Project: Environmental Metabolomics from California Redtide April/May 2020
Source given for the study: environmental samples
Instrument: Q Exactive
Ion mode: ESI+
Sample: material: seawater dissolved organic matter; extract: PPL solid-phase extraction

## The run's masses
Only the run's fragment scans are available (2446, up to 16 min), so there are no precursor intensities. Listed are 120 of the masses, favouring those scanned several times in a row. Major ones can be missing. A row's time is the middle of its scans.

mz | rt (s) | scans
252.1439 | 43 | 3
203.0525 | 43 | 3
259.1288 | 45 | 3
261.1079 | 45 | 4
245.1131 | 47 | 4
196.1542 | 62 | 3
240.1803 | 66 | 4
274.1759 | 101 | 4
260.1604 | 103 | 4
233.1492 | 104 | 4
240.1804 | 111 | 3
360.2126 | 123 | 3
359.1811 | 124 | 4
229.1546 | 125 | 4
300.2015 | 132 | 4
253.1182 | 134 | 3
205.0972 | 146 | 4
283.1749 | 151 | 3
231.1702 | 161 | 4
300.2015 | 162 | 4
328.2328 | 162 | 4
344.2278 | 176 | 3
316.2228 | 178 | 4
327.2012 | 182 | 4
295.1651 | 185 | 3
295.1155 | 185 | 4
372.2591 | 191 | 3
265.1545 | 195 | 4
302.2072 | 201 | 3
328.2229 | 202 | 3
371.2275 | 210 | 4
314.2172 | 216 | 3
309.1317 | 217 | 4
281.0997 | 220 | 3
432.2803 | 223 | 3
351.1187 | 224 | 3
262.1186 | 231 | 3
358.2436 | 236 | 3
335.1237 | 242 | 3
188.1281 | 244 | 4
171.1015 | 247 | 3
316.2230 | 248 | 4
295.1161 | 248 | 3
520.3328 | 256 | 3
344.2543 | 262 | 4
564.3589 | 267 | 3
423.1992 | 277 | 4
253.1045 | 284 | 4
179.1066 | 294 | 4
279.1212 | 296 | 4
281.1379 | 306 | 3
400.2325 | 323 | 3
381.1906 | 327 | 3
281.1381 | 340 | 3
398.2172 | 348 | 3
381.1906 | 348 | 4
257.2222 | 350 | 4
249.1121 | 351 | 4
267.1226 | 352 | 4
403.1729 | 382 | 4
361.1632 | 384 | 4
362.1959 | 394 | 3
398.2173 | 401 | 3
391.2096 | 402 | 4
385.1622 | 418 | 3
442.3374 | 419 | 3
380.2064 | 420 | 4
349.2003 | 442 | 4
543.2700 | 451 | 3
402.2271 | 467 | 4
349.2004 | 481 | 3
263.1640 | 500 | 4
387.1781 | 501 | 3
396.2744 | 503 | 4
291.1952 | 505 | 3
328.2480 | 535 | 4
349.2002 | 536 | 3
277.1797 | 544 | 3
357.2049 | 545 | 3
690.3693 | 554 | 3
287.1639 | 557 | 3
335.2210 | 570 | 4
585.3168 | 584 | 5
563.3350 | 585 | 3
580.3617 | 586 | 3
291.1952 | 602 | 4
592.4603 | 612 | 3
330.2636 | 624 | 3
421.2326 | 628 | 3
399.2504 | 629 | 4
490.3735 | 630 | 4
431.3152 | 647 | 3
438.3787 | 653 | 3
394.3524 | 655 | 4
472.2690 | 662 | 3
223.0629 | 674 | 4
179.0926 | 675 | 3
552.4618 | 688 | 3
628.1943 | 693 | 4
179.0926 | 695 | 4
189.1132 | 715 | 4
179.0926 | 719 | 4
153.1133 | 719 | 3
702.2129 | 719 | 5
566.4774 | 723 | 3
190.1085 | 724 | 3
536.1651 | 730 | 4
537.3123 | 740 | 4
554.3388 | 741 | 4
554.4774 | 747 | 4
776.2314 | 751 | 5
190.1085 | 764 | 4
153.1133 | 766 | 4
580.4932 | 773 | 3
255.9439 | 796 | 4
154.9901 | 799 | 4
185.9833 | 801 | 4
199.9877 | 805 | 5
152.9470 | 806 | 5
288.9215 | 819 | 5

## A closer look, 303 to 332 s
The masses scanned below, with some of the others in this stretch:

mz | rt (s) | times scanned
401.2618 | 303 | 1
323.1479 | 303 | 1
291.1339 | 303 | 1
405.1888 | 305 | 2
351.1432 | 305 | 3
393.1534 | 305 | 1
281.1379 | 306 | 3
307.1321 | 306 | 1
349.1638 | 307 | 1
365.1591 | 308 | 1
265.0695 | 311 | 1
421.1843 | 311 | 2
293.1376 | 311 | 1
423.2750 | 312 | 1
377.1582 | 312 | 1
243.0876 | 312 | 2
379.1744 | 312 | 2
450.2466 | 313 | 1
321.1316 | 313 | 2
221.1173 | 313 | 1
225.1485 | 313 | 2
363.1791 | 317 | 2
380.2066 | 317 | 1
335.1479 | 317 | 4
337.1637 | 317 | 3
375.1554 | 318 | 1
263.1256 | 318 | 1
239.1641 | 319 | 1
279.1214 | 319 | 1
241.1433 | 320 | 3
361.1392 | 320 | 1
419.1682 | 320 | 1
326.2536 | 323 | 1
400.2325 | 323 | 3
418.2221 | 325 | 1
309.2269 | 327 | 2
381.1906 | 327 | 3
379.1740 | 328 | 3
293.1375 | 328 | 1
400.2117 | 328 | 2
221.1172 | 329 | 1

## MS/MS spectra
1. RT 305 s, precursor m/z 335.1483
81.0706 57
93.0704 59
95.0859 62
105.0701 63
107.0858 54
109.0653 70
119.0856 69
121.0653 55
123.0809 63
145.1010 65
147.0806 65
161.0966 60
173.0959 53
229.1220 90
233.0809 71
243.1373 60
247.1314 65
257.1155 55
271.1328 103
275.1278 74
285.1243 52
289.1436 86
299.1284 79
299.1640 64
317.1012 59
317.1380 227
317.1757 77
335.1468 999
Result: Precursor loses H2O to 317.1380, 2 H2O to 299.1284, CH2O2 to 289.1436, CH2O2 + H2O to 271.1328. Small ions: 173.0959 C12H13O+, 121.0653 C8H9O+, 119.0856 C9H11+, 109.0653 C7H9O+, 107.0858 C8H11+, 105.0701 C8H9+, 95.0859 C7H11+, 93.0704 C7H9+.

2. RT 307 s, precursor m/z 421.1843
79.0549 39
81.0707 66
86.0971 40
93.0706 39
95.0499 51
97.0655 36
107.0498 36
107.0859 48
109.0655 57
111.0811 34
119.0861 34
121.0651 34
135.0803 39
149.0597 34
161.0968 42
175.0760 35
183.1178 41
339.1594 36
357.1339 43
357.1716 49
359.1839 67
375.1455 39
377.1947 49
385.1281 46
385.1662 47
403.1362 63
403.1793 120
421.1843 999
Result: Precursor loses CO2 to 377.1947. Small ions: 121.0651 C8H9O+, 119.0861 C9H11+, 107.0859 C8H11+.

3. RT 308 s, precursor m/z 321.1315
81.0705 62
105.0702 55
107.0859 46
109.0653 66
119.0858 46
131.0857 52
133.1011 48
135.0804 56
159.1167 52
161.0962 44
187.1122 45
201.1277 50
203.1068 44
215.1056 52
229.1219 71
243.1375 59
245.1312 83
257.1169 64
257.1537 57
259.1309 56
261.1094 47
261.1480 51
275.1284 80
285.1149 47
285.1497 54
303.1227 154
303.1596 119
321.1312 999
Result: Ion formula probably C15H22NaO6+. A better scan would help confirm this. (p = 0.67).
Peak formulas, by exact mass: 321.1312: C15H22NaO6+ (precursor) | 261.1094: C13H18NaO4+ loss of C2H4O2 | 259.1309: C14H20NaO3+ loss of CH2O3 | 229.1219: C15H17O2+ | 215.1056: C12H16NaO2+ | 203.1068: C13H15O2+ | 201.1277: C14H17O+ | 187.1122: C13H15O+ | 161.0962: C11H13O+ | 159.1167: C12H15+ | 131.0857: C10H11+ | 119.0858: C9H11+ | 109.0653: C7H9O+ | 107.0859: C8H11+ | 105.0702: C8H9+ | 81.0705: C6H9+

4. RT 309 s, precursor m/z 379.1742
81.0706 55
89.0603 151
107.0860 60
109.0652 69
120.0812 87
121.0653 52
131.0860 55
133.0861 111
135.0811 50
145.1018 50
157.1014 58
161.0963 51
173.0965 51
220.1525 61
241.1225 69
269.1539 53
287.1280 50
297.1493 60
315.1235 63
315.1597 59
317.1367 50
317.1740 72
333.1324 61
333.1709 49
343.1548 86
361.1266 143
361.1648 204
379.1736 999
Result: Precursor loses H2O to 361.1648, 2 H2O to 343.1548, C2H6O to 333.1324, CH2O2 + H2O to 315.1597. Small ions: 157.1014 C12H13+, 131.0860 C10H11+, 121.0653 C8H9O+, 120.0812 C8H10N+, 109.0652 C7H9O+, 107.0860 C8H11+, 89.0603 C4H9O2+. Often a marker: 120.0812 (phenylalanine immonium), 89.0603 (polyethylene glycol unit); isomers are possible.

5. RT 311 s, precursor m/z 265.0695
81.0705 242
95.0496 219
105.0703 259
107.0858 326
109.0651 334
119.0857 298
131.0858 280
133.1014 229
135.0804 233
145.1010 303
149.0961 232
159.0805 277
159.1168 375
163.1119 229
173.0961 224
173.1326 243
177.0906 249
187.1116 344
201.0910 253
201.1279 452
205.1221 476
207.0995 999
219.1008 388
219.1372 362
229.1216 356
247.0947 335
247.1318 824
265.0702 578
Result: Ion formula probably C12H10N4NaO2+. Another ion of the same compound would help confirm this.

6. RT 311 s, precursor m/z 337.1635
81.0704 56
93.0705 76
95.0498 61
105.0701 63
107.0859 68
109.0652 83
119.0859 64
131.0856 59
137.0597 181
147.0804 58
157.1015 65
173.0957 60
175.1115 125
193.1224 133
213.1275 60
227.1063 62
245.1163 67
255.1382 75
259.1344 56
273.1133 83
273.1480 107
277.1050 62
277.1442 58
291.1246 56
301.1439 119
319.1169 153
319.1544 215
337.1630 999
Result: Precursor loses H2O to 319.1544, 2 H2O to 301.1439, CH2O2 + H2O to 273.1480, C6H10O5 to 175.1115. Small ions: 157.1015 C12H13+, 147.0804 C10H11O+, 131.0856 C10H11+, 119.0859 C9H11+, 109.0652 C7H9O+, 107.0859 C8H11+, 105.0701 C8H9+, 95.0498 C6H7O+, 93.0705 C7H9+, 81.0704 C6H9+.

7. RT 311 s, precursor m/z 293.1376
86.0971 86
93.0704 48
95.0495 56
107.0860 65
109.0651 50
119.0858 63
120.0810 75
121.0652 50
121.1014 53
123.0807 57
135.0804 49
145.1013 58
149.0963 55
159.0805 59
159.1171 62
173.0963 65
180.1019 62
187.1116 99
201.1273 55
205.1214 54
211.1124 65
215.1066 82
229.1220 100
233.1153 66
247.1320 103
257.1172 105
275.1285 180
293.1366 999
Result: Precursor loses H2O to 275.1285, 2 H2O to 257.1172, CH2O2 to 247.1320, CH2O2 + H2O to 229.1220. Small ions: 159.1171 C12H15+, 149.0963 C10H13O+, 121.0652 C8H9O+, 120.0810 C8H10N+, 119.0858 C9H11+, 109.0651 C7H9O+, 107.0860 C8H11+, 95.0495 C6H7O+, 93.0704 C7H9+. Often a marker: 120.0810 (phenylalanine immonium); isomers are possible.

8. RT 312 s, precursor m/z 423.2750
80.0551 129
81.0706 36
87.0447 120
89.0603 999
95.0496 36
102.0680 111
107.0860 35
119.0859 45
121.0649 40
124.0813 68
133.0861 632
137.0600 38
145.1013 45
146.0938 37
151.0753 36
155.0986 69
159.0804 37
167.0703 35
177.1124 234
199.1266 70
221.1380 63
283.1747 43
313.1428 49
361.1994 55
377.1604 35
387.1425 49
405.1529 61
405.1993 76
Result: Formula candidates: C24H39O6+ 0.15. Small ions: 89.0603 C4H9O2+. Often a marker: 89.0603 (polyethylene glycol unit); isomers are possible.

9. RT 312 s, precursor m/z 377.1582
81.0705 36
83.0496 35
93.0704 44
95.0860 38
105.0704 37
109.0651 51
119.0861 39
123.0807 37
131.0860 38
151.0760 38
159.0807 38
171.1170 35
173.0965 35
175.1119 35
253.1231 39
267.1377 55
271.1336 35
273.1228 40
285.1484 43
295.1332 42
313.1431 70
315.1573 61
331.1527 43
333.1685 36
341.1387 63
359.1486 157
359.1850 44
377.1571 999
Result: Formula candidates: C20H25O7+ 0.74. The first would be C20H24O7 as [M+H]+. Assuming C20H25O7+: assigned product ions: 359.1486 C20H23O6+, 341.1387 C20H21O5+, 313.1431 C19H21O4+, 295.1332 C19H19O3+, 285.1484 C18H21O3+, 271.1336 C17H19O3+, 267.1377 C18H19O2+, 253.1231 C17H17O2+, 175.1119 C12H15O+, 173.0965 C12H13O+, 171.1170 C13H15+, 159.0807 C11H11O+, 151.0760 C9H11O2+, 131.0860 C10H11+, 119.0861 C9H11+, 109.0651 C7H9O+, 105.0704 C8H9+, 95.0860 C7H11+, 93.0704 C7H9+, 83.0496 C5H7O+, 81.0705 C6H9+. Precursor loses H2O to 359.1486, 2 H2O to 341.1387, CH2O2 to 331.1527, CH2O2 + H2O to 313.1431.

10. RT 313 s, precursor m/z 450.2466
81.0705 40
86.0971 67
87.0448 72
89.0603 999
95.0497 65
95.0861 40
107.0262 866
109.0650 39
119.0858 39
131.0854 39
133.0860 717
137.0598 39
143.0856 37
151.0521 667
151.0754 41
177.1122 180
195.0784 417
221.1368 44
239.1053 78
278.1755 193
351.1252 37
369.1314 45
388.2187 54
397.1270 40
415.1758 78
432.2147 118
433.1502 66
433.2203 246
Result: [M+NH4]+ of C18H37ClO9, probably OCCOCCOCCOCCOCCOCCOCCOCCOCCCl. (p = 0.75).
Peak formulas, by exact mass: 433.2203: C18H38ClO9+ loss of NH3 | 239.1053: C10H20ClO4+ (piece *CCOCCOCCOCCOCCCl) | 195.0784: C8H16ClO3+ (piece *CCOCCOCCOCCCl) | 177.1122: C8H17O4+ (piece *CCOCCOCCOCCO) | 151.0754: C9H11O2+ | 151.0521: C6H12ClO2+ (piece *CCOCCOCCCl) | 107.0262: C4H8ClO+ (piece *CCOCCCl) | 95.0497: C6H7O+ | 89.0603: C4H9O2+ (piece *CCOCCO) | 87.0448: C4H7O2+
Candidates for C18H37ClO9 [M+NH4]+, with the chance of each: OCCOCCOCCOCCOCCOCCOCCOCCOCCCl (75%) | other (25%)

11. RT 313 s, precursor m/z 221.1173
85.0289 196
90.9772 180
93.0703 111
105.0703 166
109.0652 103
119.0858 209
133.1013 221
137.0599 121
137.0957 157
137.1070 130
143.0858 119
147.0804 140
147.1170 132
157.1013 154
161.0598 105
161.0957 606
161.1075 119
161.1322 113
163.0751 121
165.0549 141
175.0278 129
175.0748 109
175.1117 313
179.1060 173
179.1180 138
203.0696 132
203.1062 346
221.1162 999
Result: Ion C13H17O3+, likely [M+H]+ of C13H16O3; structure open. (p = 0.74).
Peak formulas, by exact mass: 221.1162: C13H17O3+ (precursor) | 203.1062: C13H15O2+ loss of H2O | 179.1060: C11H15O2+ loss of C2H2O | 175.1117: C12H15O+ loss of CH2O2 | 175.0748: C11H11O2+ loss of C2H6O | 165.0549: C9H9O3+ loss of C4H8 | 163.0751: C10H11O2+ loss of C3H6O | 161.0957: C11H13O+ loss of C2H4O2 | 161.0598: C10H9O2+ loss of C3H8O | 157.1013: C12H13+ loss of CH2O2 + H2O | 147.1170: C11H15+ loss of C2H2O3 | 147.0804: C10H11O+ loss of C3H6O2 | 143.0858: C11H11+ loss of C2H6O3 | 137.0957: C9H13O+ loss of C4H4O2 | 137.0599: C8H9O2+ loss of C5H8O | 119.0858: C9H11+ | 109.0652: C7H9O+ | 105.0703: C8H9+ | 93.0703: C7H9+ | 85.0289: C4H5O2+

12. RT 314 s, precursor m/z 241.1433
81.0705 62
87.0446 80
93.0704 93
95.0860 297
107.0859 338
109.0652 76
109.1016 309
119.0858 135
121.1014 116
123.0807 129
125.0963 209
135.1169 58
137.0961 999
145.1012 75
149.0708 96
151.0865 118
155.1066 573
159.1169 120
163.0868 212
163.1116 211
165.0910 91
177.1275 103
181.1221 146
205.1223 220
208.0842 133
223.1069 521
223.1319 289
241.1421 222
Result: Ion C13H21O4+, likely [M+H]+ of C13H20O4; structure open. (p = 0.77).
Peak formulas, by exact mass: 241.1421: C13H21O4+ (precursor) | 205.1223: C13H17O2+ loss of 2 H2O | 181.1221: C11H17O2+ loss of C2H4O2 | 177.1275: C12H17O+ loss of CH2O2 + H2O | 165.0910: C10H13O2+ loss of C3H8O2 | 163.1116: C11H15O+ loss of C2H6O3 | 159.1169: C12H15+ | 155.1066: C9H15O2+ loss of C4H6O2 | 137.0961: C9H13O+ | 135.1169: C10H15+ | 125.0963: C8H13O+ | 119.0858: C9H11+ | 109.1016: C8H13+ | 109.0652: C7H9O+ | 107.0859: C8H11+ | 95.0860: C7H11+ | 93.0704: C7H9+ | 87.0446: C4H7O2+ | 81.0705: C6H9+

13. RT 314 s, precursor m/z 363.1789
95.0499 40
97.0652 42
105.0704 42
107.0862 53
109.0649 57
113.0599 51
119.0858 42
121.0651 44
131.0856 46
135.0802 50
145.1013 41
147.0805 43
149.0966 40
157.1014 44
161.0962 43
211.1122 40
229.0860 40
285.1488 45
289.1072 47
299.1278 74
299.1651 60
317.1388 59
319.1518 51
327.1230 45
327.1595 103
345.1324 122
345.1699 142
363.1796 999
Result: Ion C20H27O6+, likely [M+H]+ of C20H26O6; structure open. A better scan would help confirm this. (p = 0.75).
Peak formulas, by exact mass: 363.1796: C20H27O6+ (precursor) | 345.1699: C20H25O5+ loss of H2O | 327.1595: C20H23O4+ loss of 2 H2O | 317.1388: C18H21O5+ loss of C2H6O | 299.1651: C19H23O3+ loss of CH2O2 + H2O | 299.1278: C18H19O4+ | 289.1072: C16H17O5+ loss of C4H10O | 285.1488: C18H21O3+ loss of C2H6O3 | 229.0860: C14H13O3+ | 211.1122: C15H15O+ | 161.0962: C11H13O+ | 157.1014: C12H13+ | 149.0966: C10H13O+ | 147.0805: C10H11O+ | 131.0856: C10H11+ | 121.0651: C8H9O+ | 119.0858: C9H11+ | 113.0599: C6H9O2+ | 109.0649: C7H9O+ | 107.0862: C8H11+ | 105.0704: C8H9+ | 97.0652: C6H9O+ | 95.0499: C6H7O+
Candidates for C20H26O6 [M+H]+, with the chance of each: Enmein, C=C1C(=O)C23CC1CCC2C12COC(O)C1C(C)(C)C(O)CC2OC3=O (13%) | Nodosin, C=C1C(=O)C23CC1CC(O)C2C12COC(O)C1C(C)(C)CCC2OC3=O (5%) | C=C(C)C1CCC2=CC3(CC(C)(O)CC(=O)C(O3)C(C)C(=O)C1)OC2=O (5%) | other (77%)

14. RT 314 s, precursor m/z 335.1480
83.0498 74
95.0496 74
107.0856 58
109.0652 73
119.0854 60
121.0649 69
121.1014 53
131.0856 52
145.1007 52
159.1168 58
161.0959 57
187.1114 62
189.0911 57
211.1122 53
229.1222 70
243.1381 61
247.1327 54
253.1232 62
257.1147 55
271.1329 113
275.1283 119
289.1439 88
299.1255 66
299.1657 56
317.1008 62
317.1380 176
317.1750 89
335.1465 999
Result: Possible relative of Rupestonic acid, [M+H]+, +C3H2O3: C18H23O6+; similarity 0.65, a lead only. Formula candidates: C18H23O6+ 0.87. The first would be C18H22O6 as [M+H]+. Assuming C18H23O6+: assigned product ions: 317.1380 C18H21O5+, 289.1439 C17H21O4+, 275.1283 C16H19O4+, 271.1329 C17H19O3+, 253.1232 C17H17O2+, 247.1327 C15H19O3+, 243.1381 C16H19O2+, 229.1222 C15H17O2+, 211.1122 C15H15O+, 189.0911 C12H13O2+, 187.1114 C13H15O+, 161.0959 C11H13O+, 159.1168 C12H15+, 131.0856 C10H11+, 121.0649 C8H9O+, 119.0854 C9H11+, 109.0652 C7H9O+, 107.0856 C8H11+, 95.0496 C6H7O+, 83.0498 C5H7O+. Precursor loses H2O to 317.1380, CH2O2 to 289.1439, C2H4O2 to 275.1283, CH2O2 + H2O to 271.1329.

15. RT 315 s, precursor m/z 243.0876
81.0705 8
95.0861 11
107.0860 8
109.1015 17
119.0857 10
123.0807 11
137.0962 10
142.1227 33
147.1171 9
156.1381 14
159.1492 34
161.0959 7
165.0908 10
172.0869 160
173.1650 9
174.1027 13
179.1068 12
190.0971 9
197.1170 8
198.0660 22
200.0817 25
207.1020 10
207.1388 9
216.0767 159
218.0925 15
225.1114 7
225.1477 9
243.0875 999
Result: [M+H]+ of C12H10N4O2, probably lumichrome, Cc1cc2nc3[nH]c(=O)[nH]c(=O)c3nc2cc1C. (p = 0.75). Likely class: Pteridines and derivatives.
Peak formulas, by exact mass: 243.0875: C12H11N4O2+ (precursor) | 216.0767: C11H10N3O2+ loss of HCN | 200.0817: C11H10N3O+ loss of HNCO | 198.0660: C11H8N3O+ loss of CH3NO | 172.0869: C10H10N3+ loss of C2HNO2 | 119.0857: C9H11+
Candidates for C12H10N4O2 [M+H]+, with the chance of each: lumichrome, Cc1cc2nc3[nH]c(=O)[nH]c(=O)c3nc2cc1C (75%) | 8,9-dimethyl-1H-pyrimido[5,4-c]cinnoline-2,4-dione, Cc1cc2nnc3c(=O)[nH]c(=O)[nH]c3c2cc1C (5%) | other (20%)

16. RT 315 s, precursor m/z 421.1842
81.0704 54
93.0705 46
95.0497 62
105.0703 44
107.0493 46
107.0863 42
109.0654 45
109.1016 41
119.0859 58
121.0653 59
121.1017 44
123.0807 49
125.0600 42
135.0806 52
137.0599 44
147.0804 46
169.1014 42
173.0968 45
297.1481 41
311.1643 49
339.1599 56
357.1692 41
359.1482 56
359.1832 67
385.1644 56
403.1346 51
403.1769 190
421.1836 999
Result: Precursor loses 2 H2O to 385.1644, CH2O2 + H2O to 357.1692. Small ions: 169.1014 C13H13+, 147.0804 C10H11O+, 137.0599 C8H9O2+, 125.0600 C7H9O2+, 121.0653 C8H9O+, 119.0859 C9H11+, 109.1016 C8H13+, 109.0654 C7H9O+, 107.0493 C7H7O+, 105.0703 C8H9+, 95.0497 C6H7O+, 93.0705 C7H9+, 81.0704 C6H9+.

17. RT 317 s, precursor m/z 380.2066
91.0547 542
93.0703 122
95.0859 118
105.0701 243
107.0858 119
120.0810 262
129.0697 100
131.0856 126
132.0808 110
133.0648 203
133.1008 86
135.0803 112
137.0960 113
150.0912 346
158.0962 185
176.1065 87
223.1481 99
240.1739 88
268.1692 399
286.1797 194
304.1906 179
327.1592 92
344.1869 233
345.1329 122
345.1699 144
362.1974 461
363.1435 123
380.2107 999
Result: Precursor loses H2O to 362.1974, H2O + NH3 to 345.1699, 2 H2O to 344.1869. Small ions: 158.0962 C11H12N+, 150.0912 C9H12NO+, 137.0960 C9H13O+, 132.0808 C9H10N+, 131.0856 C10H11+, 129.0697 C10H9+, 120.0810 C8H10N+, 107.0858 C8H11+, 105.0701 C8H9+, 95.0859 C7H11+, 93.0703 C7H9+, 91.0547 C7H7+. Often a marker: 120.0810 (phenylalanine immonium), 91.0547 (benzyl or tropylium); isomers are possible.

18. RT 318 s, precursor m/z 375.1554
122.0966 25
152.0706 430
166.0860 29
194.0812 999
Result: Ion C19H23N2O6+, likely [M+H]+ of C19H22N2O6; structure open. (p = 0.81).
Peak formulas, by exact mass: 194.0812: C10H12NO3+ | 152.0706: C8H10NO2+
Candidates for C19H22N2O6 [M+H]+, with the chance of each: Cc1c(C=O)[nH]c(Cc2[nH]c(C=O)c(C)c2CCC(=O)O)c1CCC(=O)O (46%) | Cc1c(Cc2[nH]c(C=O)c(CCC(=O)O)c2C)[nH]c(C=O)c1CCC(=O)O (in silico) (3%) | other (51%)

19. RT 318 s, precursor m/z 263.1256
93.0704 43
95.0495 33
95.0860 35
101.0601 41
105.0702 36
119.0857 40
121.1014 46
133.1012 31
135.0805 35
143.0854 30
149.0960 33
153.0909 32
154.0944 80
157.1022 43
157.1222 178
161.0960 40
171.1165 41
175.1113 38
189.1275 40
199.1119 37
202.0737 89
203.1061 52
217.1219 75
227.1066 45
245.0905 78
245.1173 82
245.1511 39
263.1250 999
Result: Ion C13H20NaO4+, likely [M+Na]+ of C13H20O4; structure open. Another ion of the same compound would help confirm this. (p = 0.72).
Peak formulas, by exact mass: 263.1250: C13H20NaO4+ (precursor) | 203.1061: C13H15O2+ | 189.1275: C13H17O+ | 175.1113: C12H15O+ | 171.1165: C13H15+ | 161.0960: C11H13O+ | 157.1222: C9H17O2+ | 157.1022: C12H13+ | 153.0909: C9H13O2+ | 149.0960: C10H13O+ | 143.0854: C11H11+ | 119.0857: C9H11+ | 105.0702: C8H9+ | 101.0601: C5H9O2+ | 95.0860: C7H11+ | 95.0495: C6H7O+ | 93.0704: C7H9+

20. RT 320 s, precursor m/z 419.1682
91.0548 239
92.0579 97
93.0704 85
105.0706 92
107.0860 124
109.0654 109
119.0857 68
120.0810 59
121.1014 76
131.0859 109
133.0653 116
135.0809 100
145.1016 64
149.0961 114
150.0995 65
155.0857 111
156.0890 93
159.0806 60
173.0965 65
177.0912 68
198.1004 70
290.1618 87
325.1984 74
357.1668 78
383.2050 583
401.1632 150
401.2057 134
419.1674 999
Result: Small ions: 155.0857 C12H11+, 149.0961 C10H13O+, 131.0859 C10H11+, 120.0810 C8H10N+, 119.0857 C9H11+, 109.0654 C7H9O+, 107.0860 C8H11+, 93.0704 C7H9+, 91.0548 C7H7+. Often a marker: 91.0548 (benzyl or tropylium); isomers are possible.

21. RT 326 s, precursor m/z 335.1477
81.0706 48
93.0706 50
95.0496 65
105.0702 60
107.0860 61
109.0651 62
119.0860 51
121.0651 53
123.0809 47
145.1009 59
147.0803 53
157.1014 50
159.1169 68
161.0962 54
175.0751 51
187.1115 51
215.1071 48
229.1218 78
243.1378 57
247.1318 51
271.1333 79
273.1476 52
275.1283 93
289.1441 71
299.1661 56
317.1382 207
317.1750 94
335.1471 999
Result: Precursor loses H2O to 317.1382, CH2O2 to 289.1441, C2H4O2 to 275.1283, CH2O2 + H2O to 271.1333. Small ions: 159.1169 C12H15+, 157.1014 C12H13+, 147.0803 C10H11O+, 121.0651 C8H9O+, 119.0860 C9H11+, 109.0651 C7H9O+, 107.0860 C8H11+, 105.0702 C8H9+, 95.0496 C6H7O+.

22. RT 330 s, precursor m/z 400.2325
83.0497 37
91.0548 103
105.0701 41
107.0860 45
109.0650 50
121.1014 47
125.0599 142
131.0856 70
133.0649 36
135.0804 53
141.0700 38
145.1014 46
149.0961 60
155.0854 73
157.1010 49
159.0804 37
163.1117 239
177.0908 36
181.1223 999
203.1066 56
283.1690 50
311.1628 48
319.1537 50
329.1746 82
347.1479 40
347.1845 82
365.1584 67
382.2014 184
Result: Ion C20H34NO7+, likely [M+NH4]+ of C20H30O7; structure open. (p = 0.81).
Peak formulas, by exact mass: 329.1746: C20H25O4+ | 319.1537: C18H23O5+ | 283.1690: C19H23O2+ | 203.1066: C13H15O2+ | 181.1223: C11H17O2+ | 163.1117: C11H15O+ | 157.1010: C12H13+ | 155.0854: C12H11+ | 149.0961: C10H13O+ | 131.0856: C10H11+ | 125.0599: C7H9O2+ | 109.0650: C7H9O+ | 107.0860: C8H11+ | 105.0701: C8H9+ | 91.0548: C7H7+

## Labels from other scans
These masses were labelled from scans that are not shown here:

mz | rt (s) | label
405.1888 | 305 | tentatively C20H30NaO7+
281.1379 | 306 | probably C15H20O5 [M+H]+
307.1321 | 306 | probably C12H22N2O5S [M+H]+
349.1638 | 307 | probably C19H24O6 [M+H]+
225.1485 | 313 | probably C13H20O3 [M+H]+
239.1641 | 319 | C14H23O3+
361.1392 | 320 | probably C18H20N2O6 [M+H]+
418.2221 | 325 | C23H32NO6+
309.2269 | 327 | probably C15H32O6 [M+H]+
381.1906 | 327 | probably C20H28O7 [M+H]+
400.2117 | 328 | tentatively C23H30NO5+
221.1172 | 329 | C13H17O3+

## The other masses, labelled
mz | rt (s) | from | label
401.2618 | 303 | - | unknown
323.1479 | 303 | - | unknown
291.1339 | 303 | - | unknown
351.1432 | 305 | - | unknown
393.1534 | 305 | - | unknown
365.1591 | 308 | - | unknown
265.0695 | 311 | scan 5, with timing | probably [M+Na]+ of the molecule that gives 243.0876 (likely lumichrome)
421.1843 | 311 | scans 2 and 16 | unknown
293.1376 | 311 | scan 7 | unknown
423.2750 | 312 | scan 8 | unknown
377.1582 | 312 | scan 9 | unknown
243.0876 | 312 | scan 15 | likely lumichrome, C12H10N4O2 [M+H]+
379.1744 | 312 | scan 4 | unknown
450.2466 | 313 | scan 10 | likely OCCOCCOCCOCCOCCOCCOCCOCCOCCCl, C18H37ClO9 [M+NH4]+, usually a lab contaminant
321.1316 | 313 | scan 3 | tentatively C15H22NaO6+
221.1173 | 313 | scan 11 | probably C13H16O3 [M+H]+
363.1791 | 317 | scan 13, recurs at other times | probably C20H26O6 [M+H]+ (perhaps background, or a peak's tail)
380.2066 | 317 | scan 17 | unknown
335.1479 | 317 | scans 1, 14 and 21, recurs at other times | unknown (perhaps background, or a peak's tail)
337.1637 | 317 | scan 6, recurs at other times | unknown (perhaps background, or a peak's tail)
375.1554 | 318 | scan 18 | probably C19H22N2O6 [M+H]+
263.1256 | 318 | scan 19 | probably C13H20O4 [M+Na]+
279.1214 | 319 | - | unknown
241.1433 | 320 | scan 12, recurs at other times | probably C13H20O4 [M+H]+ (perhaps background, or a peak's tail)
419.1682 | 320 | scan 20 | unknown
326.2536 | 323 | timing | probably [M+NH4]+ of the molecule that gives 309.2269 (C15H32O6)
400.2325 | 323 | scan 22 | probably C20H30O7 [M+NH4]+
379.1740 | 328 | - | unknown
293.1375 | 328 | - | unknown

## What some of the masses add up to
- At 312 s, 2 masses probably come from one molecule, likely lumichrome (C12H10N4O2): 243.0876 [M+H]+ and 265.0695 [M+Na]+.
- At 327 s, 2 masses probably come from one molecule, C15H32O6: 309.2269 [M+H]+ and 326.2536 [M+NH4]+.